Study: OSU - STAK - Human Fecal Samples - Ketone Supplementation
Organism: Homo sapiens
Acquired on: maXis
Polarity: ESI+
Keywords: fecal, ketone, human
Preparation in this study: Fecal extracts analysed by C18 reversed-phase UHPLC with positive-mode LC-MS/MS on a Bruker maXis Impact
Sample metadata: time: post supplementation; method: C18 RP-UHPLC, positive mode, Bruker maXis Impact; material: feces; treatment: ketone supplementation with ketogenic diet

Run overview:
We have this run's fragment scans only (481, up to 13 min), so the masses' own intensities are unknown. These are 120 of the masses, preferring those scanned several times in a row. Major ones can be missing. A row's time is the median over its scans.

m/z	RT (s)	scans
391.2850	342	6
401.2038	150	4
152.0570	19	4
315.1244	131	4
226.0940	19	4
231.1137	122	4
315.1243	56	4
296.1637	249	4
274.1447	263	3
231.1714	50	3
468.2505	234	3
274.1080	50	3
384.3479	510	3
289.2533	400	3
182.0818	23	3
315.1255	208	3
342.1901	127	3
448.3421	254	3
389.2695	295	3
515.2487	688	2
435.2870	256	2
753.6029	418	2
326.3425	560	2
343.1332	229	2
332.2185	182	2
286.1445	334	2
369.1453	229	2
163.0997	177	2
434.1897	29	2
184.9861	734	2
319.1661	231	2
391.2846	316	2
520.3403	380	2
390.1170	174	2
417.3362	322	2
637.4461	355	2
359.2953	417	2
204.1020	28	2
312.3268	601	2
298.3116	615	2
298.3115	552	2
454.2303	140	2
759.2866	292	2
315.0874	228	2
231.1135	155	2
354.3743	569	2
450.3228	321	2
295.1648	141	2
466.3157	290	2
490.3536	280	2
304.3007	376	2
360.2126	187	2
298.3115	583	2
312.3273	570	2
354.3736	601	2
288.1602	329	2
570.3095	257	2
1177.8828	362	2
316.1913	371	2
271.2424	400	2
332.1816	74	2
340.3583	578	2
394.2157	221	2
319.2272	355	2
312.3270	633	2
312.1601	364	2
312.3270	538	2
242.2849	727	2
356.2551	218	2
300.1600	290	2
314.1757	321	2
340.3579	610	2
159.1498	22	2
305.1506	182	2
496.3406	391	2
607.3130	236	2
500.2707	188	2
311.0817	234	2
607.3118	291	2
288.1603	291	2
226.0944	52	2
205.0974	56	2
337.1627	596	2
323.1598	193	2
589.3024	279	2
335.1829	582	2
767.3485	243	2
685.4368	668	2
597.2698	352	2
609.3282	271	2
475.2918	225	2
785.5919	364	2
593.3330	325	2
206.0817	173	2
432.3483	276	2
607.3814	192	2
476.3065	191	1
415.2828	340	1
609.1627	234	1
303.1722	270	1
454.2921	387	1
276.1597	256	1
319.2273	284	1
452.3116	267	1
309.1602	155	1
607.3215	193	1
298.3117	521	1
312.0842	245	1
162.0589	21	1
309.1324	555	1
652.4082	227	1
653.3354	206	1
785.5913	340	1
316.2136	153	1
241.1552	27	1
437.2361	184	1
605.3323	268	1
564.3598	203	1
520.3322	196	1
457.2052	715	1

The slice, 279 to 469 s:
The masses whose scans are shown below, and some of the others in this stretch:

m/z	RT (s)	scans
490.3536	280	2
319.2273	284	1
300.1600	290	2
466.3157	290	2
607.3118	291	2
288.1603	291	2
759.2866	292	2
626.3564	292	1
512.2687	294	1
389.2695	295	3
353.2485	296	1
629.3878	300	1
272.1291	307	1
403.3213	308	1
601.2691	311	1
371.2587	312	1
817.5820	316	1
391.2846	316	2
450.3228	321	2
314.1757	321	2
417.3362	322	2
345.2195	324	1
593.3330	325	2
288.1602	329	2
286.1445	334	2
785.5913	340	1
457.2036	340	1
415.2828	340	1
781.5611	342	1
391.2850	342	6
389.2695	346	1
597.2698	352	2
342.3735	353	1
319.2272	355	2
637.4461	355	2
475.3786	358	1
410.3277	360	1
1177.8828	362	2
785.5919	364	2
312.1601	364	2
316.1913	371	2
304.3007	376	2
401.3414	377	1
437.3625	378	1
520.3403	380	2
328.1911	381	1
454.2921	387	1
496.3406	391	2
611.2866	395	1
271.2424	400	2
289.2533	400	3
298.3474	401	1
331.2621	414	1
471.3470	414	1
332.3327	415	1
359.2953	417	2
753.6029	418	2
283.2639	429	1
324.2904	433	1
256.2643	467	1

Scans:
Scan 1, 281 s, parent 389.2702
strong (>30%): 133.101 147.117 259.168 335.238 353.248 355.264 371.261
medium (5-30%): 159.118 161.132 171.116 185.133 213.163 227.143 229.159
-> The ion is C24H37O4+. Likely class: Steroids and steroid derivatives.
Peak formulas, by exact mass:
353.248 C24H33O2+ (2 H2O lost)
335.238 C24H31O+ (3 H2O lost)
259.168 C17H23O2+
229.159 C16H21O+
227.143 C16H19O+
213.163 C16H21+
185.133 C14H17+
161.132 C12H17+
147.117 C11H15+
133.101 C10H13+

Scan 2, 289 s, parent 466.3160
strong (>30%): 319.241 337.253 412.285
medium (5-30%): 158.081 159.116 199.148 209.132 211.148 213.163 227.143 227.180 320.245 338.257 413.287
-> [M+H]+, C26H43NO6, CC(CCC(=O)NCC(=O)O)C1CCC2C3C(O)CC4CC(O)CCC4(C)C3CC(O)C12C, glycocholic acid [level 2]. Compound class: Lipids and lipid-like molecules / Steroids and steroid derivatives.
Peak formulas, by exact mass:
412.285 C26H38NO3+ (3 H2O lost)
337.253 C24H33O+
319.241 C24H31+
227.180 C17H23+
227.143 C16H19O+
213.163 C16H21+
211.148 C16H19+
209.132 C16H17+
199.148 C15H19+
159.116 C12H15+
158.081 C7H12NO3+ (*C(C)CCC(=O)NCC(=O)O)

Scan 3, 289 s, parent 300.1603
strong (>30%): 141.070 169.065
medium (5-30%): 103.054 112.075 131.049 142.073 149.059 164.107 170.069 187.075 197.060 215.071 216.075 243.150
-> The ion is C18H22NO3+.
Peak formulas, by exact mass:
215.071 C13H11O3+ (C5H11N lost)
197.060 C13H9O2+
187.075 C12H11O2+
169.065 C12H9O+
164.107 C10H14NO+
141.070 C11H9+
131.049 C9H7O+
112.075 C6H10NO+
103.054 C8H7+

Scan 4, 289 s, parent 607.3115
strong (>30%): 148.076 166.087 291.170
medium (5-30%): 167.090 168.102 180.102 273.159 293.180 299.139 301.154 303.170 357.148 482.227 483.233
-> Likely formula C33H42N4O7 ([M+H]+, ion C33H43N4O7+). Likely class: Tetrapyrroles and derivatives.
Peak formulas, by exact mass:
482.227 C26H32N3O6+
357.148 C24H21O3+
303.170 C17H23N2O3+
301.154 C17H21N2O3+
299.139 C17H19N2O3+
293.180 C11H25N4O5+
291.170 C16H23N2O3+
273.159 C16H21N2O2+
180.102 C10H14NO2+
168.102 C9H14NO2+
166.087 C9H12NO2+
148.076 C9H10NO+

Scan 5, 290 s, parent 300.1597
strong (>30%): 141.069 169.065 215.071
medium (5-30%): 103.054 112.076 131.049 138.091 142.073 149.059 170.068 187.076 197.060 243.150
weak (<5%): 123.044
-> [M+H]+ of C18H21NO3; best candidate, uncertain: O=C(C=CC=CC=Cc1ccc(O)c(O)c1)N1CCCCC1.
Peak formulas, by exact mass:
215.071 C13H11O3+ (C5H11N lost)
197.060 C13H9O2+
187.076 C12H11O2+
169.065 C12H9O+
149.059 C9H9O2+
141.069 C11H9+
138.091 C8H12NO+
131.049 C9H7O+
123.044 C7H7O2+
112.076 C6H10NO+
103.054 C8H7+
Structure candidates for C18H21NO3 [M+H]+, most likely first:
O=C(C=CC=CC=Cc1ccc(O)c(O)c1)N1CCCCC1 0.68
not listed 0.32

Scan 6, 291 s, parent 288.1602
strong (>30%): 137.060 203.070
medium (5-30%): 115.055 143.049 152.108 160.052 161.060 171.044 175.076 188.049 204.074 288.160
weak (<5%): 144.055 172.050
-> The ion is C17H22NO3+. Likely class: Phenols.
Peak formulas, by exact mass:
288.160 C17H22NO3+ (precursor)
203.070 C12H11O3+ (C5H11N lost)
175.076 C11H11O2+
171.044 C11H7O2+
161.060 C10H9O2+
160.052 C10H8O2+•
152.108 C9H14NO+
143.049 C10H7O+
137.060 C8H9O2+
115.055 C9H7+

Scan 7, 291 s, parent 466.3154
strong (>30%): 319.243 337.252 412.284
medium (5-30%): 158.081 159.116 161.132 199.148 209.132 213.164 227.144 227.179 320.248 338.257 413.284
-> C26H43NO6, [M+H]+: glycocholic acid or an isomer (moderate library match). CC(CCC(=O)NCC(=O)O)C1CCC2C3C(O)CC4CC(O)CCC4(C)C3CC(O)C12C Could also be glycohyocholic acid (CC(CCC(=O)NCC(=O)O)C1CCC2C3C(O)C(O)C4CC(O)CCC4(C)C3CCC12C). Belongs to Lipids and lipid-like molecules > Steroids and steroid derivatives.
Peak formulas, by exact mass:
412.284 C26H38NO3+ (3 H2O lost)
337.252 C24H33O+
319.243 C24H31+
227.179 C17H23+
227.144 C16H19O+
213.164 C16H21+
209.132 C16H17+
199.148 C15H19+
161.132 C12H17+
159.116 C12H15+
158.081 C7H12NO3+

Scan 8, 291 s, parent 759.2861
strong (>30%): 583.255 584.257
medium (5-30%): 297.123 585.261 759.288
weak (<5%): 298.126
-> Likely formula C39H42N4O12 ([M+H]+, ion C39H43N4O12+). Likely class: Tetrapyrroles and derivatives.
Peak formulas, by exact mass:
759.288 C39H43N4O12+ (precursor)
297.123 C17H17N2O3+

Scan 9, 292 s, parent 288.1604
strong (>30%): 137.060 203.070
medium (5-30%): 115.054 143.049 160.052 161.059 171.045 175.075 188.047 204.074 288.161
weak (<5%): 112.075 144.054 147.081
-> The ion is C17H22NO3+. Likely class: Phenols.
Peak formulas, by exact mass:
288.161 C17H22NO3+ (precursor)
203.070 C12H11O3+ (C5H11N lost)
188.047 C11H8O3+•
175.075 C11H11O2+
171.045 C11H7O2+
161.059 C10H9O2+
160.052 C10H8O2+•
147.081 C10H11O+
143.049 C10H7O+
137.060 C8H9O2+
115.054 C9H7+
112.075 C6H10NO+

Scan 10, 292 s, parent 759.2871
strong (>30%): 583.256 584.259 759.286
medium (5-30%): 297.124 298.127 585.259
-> Likely formula C39H42N4O12 ([M+H]+, ion C39H43N4O12+). Likely class: Tetrapyrroles and derivatives.
Peak formulas, by exact mass:
759.286 C39H43N4O12+ (precursor)
583.256 C33H35N4O6+
297.124 C17H17N2O3+

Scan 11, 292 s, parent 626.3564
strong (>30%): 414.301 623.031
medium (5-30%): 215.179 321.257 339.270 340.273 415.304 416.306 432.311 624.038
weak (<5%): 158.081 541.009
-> Likely formula C32H51NO11 ([M+H]+, ion C32H52NO11+). Likely class: Steroids and steroid derivatives.
Peak formulas, by exact mass:
432.311 C26H42NO4+
414.301 C26H40NO3+
339.270 C24H35O+
321.257 C24H33+
215.179 C16H23+
158.081 C7H12NO3+
Structure candidates for C32H51NO11 [M+H]+, most likely first:
Glycochenodeoxycholic acid 3-glucuronide, CC(CCC(=O)NCC(=O)O)C1CCC2C3C(O)CC4CC(OC5OC(C(=O)O)C(O)C(O)C5O)CCC4(C)C3CCC12C 0.23
CC(CCC(=O)NCC(=O)O)C1CCC2C3CCC4CC(OC5OC(C(=O)O)C(O)C(O)C5O)CCC4(C)C3CC(O)C12C (in silico) 0.13
not listed 0.64

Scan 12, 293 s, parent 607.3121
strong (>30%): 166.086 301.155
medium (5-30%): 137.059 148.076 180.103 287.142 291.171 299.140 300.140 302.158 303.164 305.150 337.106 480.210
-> Tentative composition C33H43N4O7+. Likely class: Tetrapyrroles and derivatives.
Peak formulas, by exact mass:
480.210 C26H30N3O6+
305.150 C16H21N2O4+
303.164 C12H23N4O5+
301.155 C17H21N2O3+
300.140 C21H18NO+
299.140 C17H19N2O3+
291.171 C16H23N2O3+
166.086 C9H12NO2+
148.076 C9H10NO+
Structure candidates for C33H42N4O7 [M+H]+, most likely first:
CCC1=C(C)C(Cc2[nH]c(CC3=C(CCC(=O)O)C(=CO)C(C=C4NC(=O)C(C)C4CC)N3)c(CCC(=O)O)c2C)=NC1=O 0.05
CCC1=C(C)C(Cc2[nH]c(CC34NC(C=C5NC(=O)C(C)C5CC)=C(C)C3(CCC(=O)O)O4)c(CCC(=O)O)c2C)=NC1=O 0.05
not listed 0.90

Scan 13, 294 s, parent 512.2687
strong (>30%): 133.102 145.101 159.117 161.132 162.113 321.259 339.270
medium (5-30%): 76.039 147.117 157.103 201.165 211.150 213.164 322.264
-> Tentative composition C26H42NO7S+. Likely class: Steroids and steroid derivatives.
Peak formulas, by exact mass:
321.259 C24H33+
213.164 C16H21+
211.150 C16H19+
201.165 C15H21+
162.113 C7H16NO3+
161.132 C12H17+
159.117 C12H15+
147.117 C11H15+
145.101 C11H13+
133.102 C10H13+
76.039 C2H6NO2+
Structure candidates for C26H41NO7S [M+H]+, most likely first:
CC(CCC(=O)NCC(=O)O)C1CCC2C3CC=C4CC(OS(=O)(=O)O)CCC4(C)C3CCC12C 0.13
not listed 0.87

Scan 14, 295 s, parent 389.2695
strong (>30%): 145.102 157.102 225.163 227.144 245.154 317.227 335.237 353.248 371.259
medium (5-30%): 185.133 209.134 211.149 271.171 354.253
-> The ion is C24H37O4+. Likely class: Steroids and steroid derivatives.
Peak formulas, by exact mass:
371.259 C24H35O3+ (H2O lost)
353.248 C24H33O2+ (2 H2O lost)
335.237 C24H31O+ (3 H2O lost)
317.227 C24H29+
245.154 C16H21O2+
227.144 C16H19O+
225.163 C17H21+
211.149 C16H19+
209.134 C16H17+
185.133 C14H17+
157.102 C12H13+
145.102 C11H13+

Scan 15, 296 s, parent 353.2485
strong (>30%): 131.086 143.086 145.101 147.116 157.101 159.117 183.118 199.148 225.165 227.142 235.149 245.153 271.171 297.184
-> The ion is C24H33O2+.
Peak formulas, by exact mass:
297.184 C20H25O2+ (C4H8 lost)
271.171 C18H23O2+ (C6H10 lost)
245.153 C16H21O2+
235.149 C18H19+
227.142 C16H19O+
225.165 C17H21+
199.148 C15H19+
183.118 C14H15+
159.117 C12H15+
157.101 C12H13+
147.116 C11H15+
145.101 C11H13+
143.086 C11H11+
131.086 C10H11+

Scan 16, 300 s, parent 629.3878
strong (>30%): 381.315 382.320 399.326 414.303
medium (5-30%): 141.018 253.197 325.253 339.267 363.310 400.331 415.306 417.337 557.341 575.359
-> Likely formula C33H56O11 ([M+H]+, ion C33H57O11+).

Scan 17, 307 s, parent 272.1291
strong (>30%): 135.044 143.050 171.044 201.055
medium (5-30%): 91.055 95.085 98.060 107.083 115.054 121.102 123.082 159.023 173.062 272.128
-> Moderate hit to Piperyline, O=C(C=CC=Cc1ccc2c(c1)OCO2)N1CCCC1; C16H17NO3 as [M+H]+. The formula is firmer than the structure. Belongs to Benzodioxoles.
Peak formulas, by exact mass:
272.128 C16H18NO3+ (precursor)
201.055 C12H9O3+ (C4H9N lost)
171.044 C11H7O2+
143.050 C10H7O+
135.044 C8H7O2+
115.054 C9H7+
98.060 C5H8NO+

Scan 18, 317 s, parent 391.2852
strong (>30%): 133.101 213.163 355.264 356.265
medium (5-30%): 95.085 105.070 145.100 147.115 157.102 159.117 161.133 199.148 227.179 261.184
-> The ion is C24H39O4+. Likely class: Steroids and steroid derivatives.
Peak formulas, by exact mass:
355.264 C24H35O2+ (2 H2O lost)
261.184 C17H25O2+
227.179 C17H23+
213.163 C16H21+
199.148 C15H19+
161.133 C12H17+
159.117 C12H15+
157.102 C12H13+
145.100 C11H13+
133.101 C10H13+
105.070 C8H9+
95.085 C7H11+

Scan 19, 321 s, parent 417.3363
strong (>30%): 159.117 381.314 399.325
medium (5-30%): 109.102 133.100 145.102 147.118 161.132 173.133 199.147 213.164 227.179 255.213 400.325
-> [M+H-2H2O]+ of C27H48O5; a weak lead is Latimerol, CC(CCCC(CO)CO)C1CCC2C3C(O)CC4CC(O)CCC4(C)C3CC(O)C12C or something close to it. Likely class: Steroids and steroid derivatives.
Peak formulas, by exact mass:
399.325 C27H43O2+ (H2O lost)
381.314 C27H41O+ (2 H2O lost)
227.179 C17H23+
213.164 C16H21+
173.133 C13H17+
161.132 C12H17+
159.117 C12H15+
147.118 C11H15+
145.102 C11H13+
109.102 C8H13+
Structure candidates for C27H48O5 [M+H-2H2O]+, most likely first:
Latimerol, CC(CCCC(CO)CO)C1CCC2C3C(O)CC4CC(O)CCC4(C)C3CC(O)C12C 0.09
5beta-Bufol, CC(CCCC(C)(O)CO)C1CCC2C3C(O)CC4CC(O)CCC4(C)C3CC(O)C12C 0.06
CC(CO)CC(O)CC(C)C1CCC2C3C(O)CC4CC(O)CCC4(C)C3CC(O)C12C 0.05
not listed 0.80

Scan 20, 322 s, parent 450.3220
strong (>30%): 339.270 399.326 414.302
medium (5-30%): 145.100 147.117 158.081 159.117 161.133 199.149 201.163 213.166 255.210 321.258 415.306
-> The ion is C26H44NO5+. Likely class: Steroids and steroid derivatives.
Peak formulas, by exact mass:
414.302 C26H40NO3+ (2 H2O lost)
339.270 C24H35O+
321.258 C24H33+
255.210 C19H27+
201.163 C15H21+
199.149 C15H19+
161.133 C12H17+
159.117 C12H15+
158.081 C7H12NO3+
147.117 C11H15+
145.100 C11H13+

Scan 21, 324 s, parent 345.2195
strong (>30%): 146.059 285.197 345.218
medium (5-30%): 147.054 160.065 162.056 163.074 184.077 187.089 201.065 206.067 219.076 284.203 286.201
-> Likely formula C20H28N2O3 ([M+H]+, ion C20H29N2O3+).
Peak formulas, by exact mass:
345.218 C20H29N2O3+ (precursor)
285.197 C18H25N2O+ (C2H4O2 lost)
284.203 C19H26NO+ (CH3NO2 lost)
219.076 C11H11N2O3+
201.065 C11H9N2O2+
184.077 C12H10NO+
162.056 C9H8NO2+
146.059 C9H8NO+

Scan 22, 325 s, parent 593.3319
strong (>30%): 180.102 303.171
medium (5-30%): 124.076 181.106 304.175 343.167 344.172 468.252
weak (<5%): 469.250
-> [M+H]+ of C33H44N4O6; best candidate, uncertain: Urobilinogen, CCC1=C(C)C(Cc2[nH]c(Cc3[nH]c(CC4NC(=O)C(C)=C4CC)c(C)c3CCC(=O)O)c(CCC(=O)O)c2C)NC1=O. Likely class: Tetrapyrroles and derivatives.
Peak formulas, by exact mass:
469.250 C30H33N2O3+
344.172 C19H24N2O4+•
343.167 C19H23N2O4+
303.171 C17H23N2O3+
180.102 C10H14NO2+
124.076 C7H10NO+
Structure candidates for C33H44N4O6 [M+H]+, most likely first:
Urobilinogen, CCC1=C(C)C(Cc2[nH]c(Cc3[nH]c(CC4NC(=O)C(C)=C4CC)c(C)c3CCC(=O)O)c(CCC(=O)O)c2C)NC1=O 0.64
CCC1=C(C)C(Cc2[nH]c(Cc3[nH]c(CC4NC(=O)C(CC)=C4C)c(C)c3CCC(=O)O)c(CCC(=O)O)c2C)NC1=O 0.06
not listed 0.30

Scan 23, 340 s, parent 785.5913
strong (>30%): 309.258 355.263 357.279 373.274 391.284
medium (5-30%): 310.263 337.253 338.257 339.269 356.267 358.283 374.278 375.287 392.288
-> Tentative composition C48H81O8+.
Peak formulas, by exact mass:
391.284 C24H39O4+
375.287 C24H39O3+
373.274 C24H37O3+
357.279 C24H37O2+
355.263 C24H35O2+
339.269 C24H35O+
337.253 C24H33O+
309.258 C23H33+

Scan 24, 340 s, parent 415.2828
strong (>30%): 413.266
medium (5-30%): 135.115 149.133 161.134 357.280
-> The ion is C24H40NaO4+.

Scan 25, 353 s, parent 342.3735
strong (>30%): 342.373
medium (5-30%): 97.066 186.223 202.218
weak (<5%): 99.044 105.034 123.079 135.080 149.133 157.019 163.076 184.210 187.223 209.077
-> Tentative composition C22H48NO+.

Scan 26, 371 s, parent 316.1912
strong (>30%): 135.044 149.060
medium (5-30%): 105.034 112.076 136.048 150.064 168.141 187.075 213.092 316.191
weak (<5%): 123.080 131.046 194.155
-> Likely piperettine, O=C(CCCCC=Cc1ccc2c(c1)OCO2)N1CCCCC1 (C19H25NO3, [M+H]+). Likely class: Benzodioxoles.
Peak formulas, by exact mass:
316.191 C19H26NO3+ (precursor)
213.092 C14H13O2+
194.155 C12H20NO+ (*C=CCCCCC(=O)N1CCCCC1)
187.075 C12H11O2+
149.060 C9H9O2+ (*C=Cc1ccc2c(c1)OCO2)
135.044 C8H7O2+
123.080 C8H11O+
112.076 C6H10NO+ (*C(=O)N1CCCCC1)
105.034 C7H5O+
Structure candidates for C19H25NO3 [M+H]+, most likely first:
piperettine, O=C(CCCCC=Cc1ccc2c(c1)OCO2)N1CCCCC1 0.77
not listed 0.23

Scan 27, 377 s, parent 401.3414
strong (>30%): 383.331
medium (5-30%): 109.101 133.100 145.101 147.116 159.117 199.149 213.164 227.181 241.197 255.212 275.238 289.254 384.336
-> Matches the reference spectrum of 5beta-Cholestane-3alpha,7alpha,12alpha,26-tetrol. Formula C27H48O4, ion [M+H-2H2O]+, structure C1C(O)CCC2(C)C1CC(O)C1C2CC(O)C2(C)C(C(C)CCCC(C)CO)CCC12. (Steroids and steroid derivatives).
Peak formulas, by exact mass:
383.331 C27H43O+ (H2O lost)
289.254 C20H33O+
275.238 C19H31O+
255.212 C19H27+
227.181 C17H23+
213.164 C16H21+
199.149 C15H19+
159.117 C12H15+
147.116 C11H15+
145.101 C11H13+
109.101 C8H13+

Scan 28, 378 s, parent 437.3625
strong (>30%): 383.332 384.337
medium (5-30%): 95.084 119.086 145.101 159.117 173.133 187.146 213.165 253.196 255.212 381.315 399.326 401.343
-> Appears at about the same time as scan 27, and together they fit one molecule, C27H48O4, as [M+H-2H2O]+ there and [M+H]+ here. 5beta-Cholestane-3alpha,7alpha,12alpha,26-tetrol, C27H48O4, [M+H]+, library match (level 2). SMILES CC(CO)CCCC(C)C1CCC2C3C(O)CC4CC(O)CCC4(C)C3CC(O)C12C. (Steroids and steroid derivatives).
Peak formulas, by exact mass:
401.343 C27H45O2+ (2 H2O lost)
383.332 C27H43O+ (3 H2O lost)
213.165 C16H21+
173.133 C13H17+
159.117 C12H15+
145.101 C11H13+
119.086 C9H11+

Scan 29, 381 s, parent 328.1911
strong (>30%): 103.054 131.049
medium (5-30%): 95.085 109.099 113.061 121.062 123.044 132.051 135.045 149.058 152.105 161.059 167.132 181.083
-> Tentative composition C20H26NO3+. This scan alone may not settle the call.
Peak formulas, by exact mass:
161.059 C10H9O2+
135.045 C8H7O2+
131.049 C9H7O+
123.044 C7H7O2+
103.054 C8H7+
95.085 C7H11+

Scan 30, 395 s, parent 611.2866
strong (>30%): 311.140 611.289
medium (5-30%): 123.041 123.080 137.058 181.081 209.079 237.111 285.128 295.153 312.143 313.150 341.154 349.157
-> Tentative composition C33H40N4NaO6+. Another ion of the same compound would help confirm this.
Peak formulas, by exact mass:
611.289 C33H40N4NaO6+ (precursor)
341.154 C24H21O2+
285.128 C21H17O+
181.081 C5H13N2O5+
137.058 C6H10NaO2+
123.080 C8H11O+
123.041 C5H8NaO2+

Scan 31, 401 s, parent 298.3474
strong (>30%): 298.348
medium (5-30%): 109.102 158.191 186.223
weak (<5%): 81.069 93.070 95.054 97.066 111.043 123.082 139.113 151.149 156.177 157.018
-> The ion is C20H44N+.

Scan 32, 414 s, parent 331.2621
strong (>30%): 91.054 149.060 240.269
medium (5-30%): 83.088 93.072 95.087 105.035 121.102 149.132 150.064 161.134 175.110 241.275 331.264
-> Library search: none. No confident formula. By mass alone: 149.132 C11H17+, 121.102 C9H13+, 91.054 C7H7+. Possible markers: 91.054 (benzyl or tropylium).

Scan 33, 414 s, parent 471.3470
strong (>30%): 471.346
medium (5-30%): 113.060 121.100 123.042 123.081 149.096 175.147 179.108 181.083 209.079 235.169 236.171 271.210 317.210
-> The ion is C30H47O4+.

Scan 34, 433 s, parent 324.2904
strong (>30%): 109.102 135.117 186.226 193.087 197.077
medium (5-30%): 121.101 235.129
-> Tentative composition C20H38NO2+. Some main peaks are unassigned, so the spectrum may be mixed.

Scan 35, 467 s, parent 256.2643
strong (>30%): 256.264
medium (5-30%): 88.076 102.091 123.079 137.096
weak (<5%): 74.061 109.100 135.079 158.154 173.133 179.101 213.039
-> The ion is C16H34NO+.

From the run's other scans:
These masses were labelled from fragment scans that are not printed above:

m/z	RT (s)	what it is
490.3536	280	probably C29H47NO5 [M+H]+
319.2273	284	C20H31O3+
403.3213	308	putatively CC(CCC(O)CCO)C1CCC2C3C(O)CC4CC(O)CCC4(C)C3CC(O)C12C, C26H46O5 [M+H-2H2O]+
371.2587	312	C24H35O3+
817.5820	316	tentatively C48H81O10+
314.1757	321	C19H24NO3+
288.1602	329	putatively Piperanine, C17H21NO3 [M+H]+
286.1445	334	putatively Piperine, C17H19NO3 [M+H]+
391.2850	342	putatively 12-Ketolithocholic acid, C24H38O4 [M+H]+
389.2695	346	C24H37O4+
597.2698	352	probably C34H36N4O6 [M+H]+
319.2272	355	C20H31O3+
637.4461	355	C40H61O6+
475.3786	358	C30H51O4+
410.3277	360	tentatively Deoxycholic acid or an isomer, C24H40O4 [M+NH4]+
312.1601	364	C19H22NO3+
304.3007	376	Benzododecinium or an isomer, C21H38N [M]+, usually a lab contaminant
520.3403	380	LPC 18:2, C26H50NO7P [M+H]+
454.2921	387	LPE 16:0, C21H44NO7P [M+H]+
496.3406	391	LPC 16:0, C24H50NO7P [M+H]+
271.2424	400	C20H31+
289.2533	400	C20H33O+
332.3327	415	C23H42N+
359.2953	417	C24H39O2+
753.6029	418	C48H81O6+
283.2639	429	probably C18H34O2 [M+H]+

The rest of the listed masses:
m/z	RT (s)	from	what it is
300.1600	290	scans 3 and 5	tentatively O=C(C=CC=CC=Cc1ccc(O)c(O)c1)N1CCCCC1, C18H21NO3 [M+H]+
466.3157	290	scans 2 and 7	putatively glycocholic acid, C26H43NO6 [M+H]+
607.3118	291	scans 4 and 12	probably C33H42N4O7 [M+H]+
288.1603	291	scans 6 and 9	C17H22NO3+
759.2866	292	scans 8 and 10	probably C39H42N4O12 [M+H]+
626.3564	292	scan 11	probably C32H51NO11 [M+H]+
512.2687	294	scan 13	tentatively C26H42NO7S+
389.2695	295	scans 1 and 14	C24H37O4+
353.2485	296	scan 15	C24H33O2+
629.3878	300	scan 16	probably C33H56O11 [M+H]+
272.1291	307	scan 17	tentatively Piperyline or an isomer, C16H17NO3 [M+H]+
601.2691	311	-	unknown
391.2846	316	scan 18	C24H39O4+
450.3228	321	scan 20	C26H44NO5+
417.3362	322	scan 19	tentatively Latimerol or an isomer, C27H48O5 [M+H-2H2O]+
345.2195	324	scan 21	probably C20H28N2O3 [M+H]+
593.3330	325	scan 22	tentatively Urobilinogen, C33H44N4O6 [M+H]+
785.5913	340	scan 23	tentatively C48H81O8+
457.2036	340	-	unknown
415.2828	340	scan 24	probably C24H40NaO4+
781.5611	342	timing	probably [2M+H]+ of the molecule that gives 391.2850 (putatively 12-Ketolithocholic acid)
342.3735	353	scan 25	tentatively C22H48NO+
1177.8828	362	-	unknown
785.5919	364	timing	probably [2M+H]+ of the molecule that gives 410.3277 (tentatively Deoxycholic acid or an isomer)
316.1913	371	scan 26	likely piperettine, C19H25NO3 [M+H]+
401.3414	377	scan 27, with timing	probably [M+H-2H2O]+ of the molecule that gives 437.3625 (C27H48O4)
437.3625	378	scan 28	putatively 5beta-Cholestane-3alpha,7alpha,12alpha,26-tetrol, C27H48O4 [M+H]+
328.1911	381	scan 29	tentatively C20H26NO3+
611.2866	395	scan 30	tentatively C33H40N4NaO6+
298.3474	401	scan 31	probably C20H44N+
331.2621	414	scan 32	unknown
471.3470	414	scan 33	probably C30H47O4+
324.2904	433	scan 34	tentatively C20H38NO2+ (the spectrum may be mixed)
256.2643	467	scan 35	probably C16H34NO+

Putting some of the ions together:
- At 342 s, 2 masses probably come from one molecule, putatively 12-Ketolithocholic acid (C24H38O4): 391.2850 [M+H]+ and 781.5611 [2M+H]+.
- At 360 s, 2 masses probably come from one molecule, tentatively Deoxycholic acid or an isomer (C24H40O4): 410.3277 [M+NH4]+ and 785.5919 [2M+H]+.
- At 378 s, 2 masses probably come from one molecule, putatively 5beta-Cholestane-3alpha,7alpha,12alpha,26-tetrol (C27H48O4): 437.3625 [M+H]+ and 401.3414 [M+H-2H2O]+.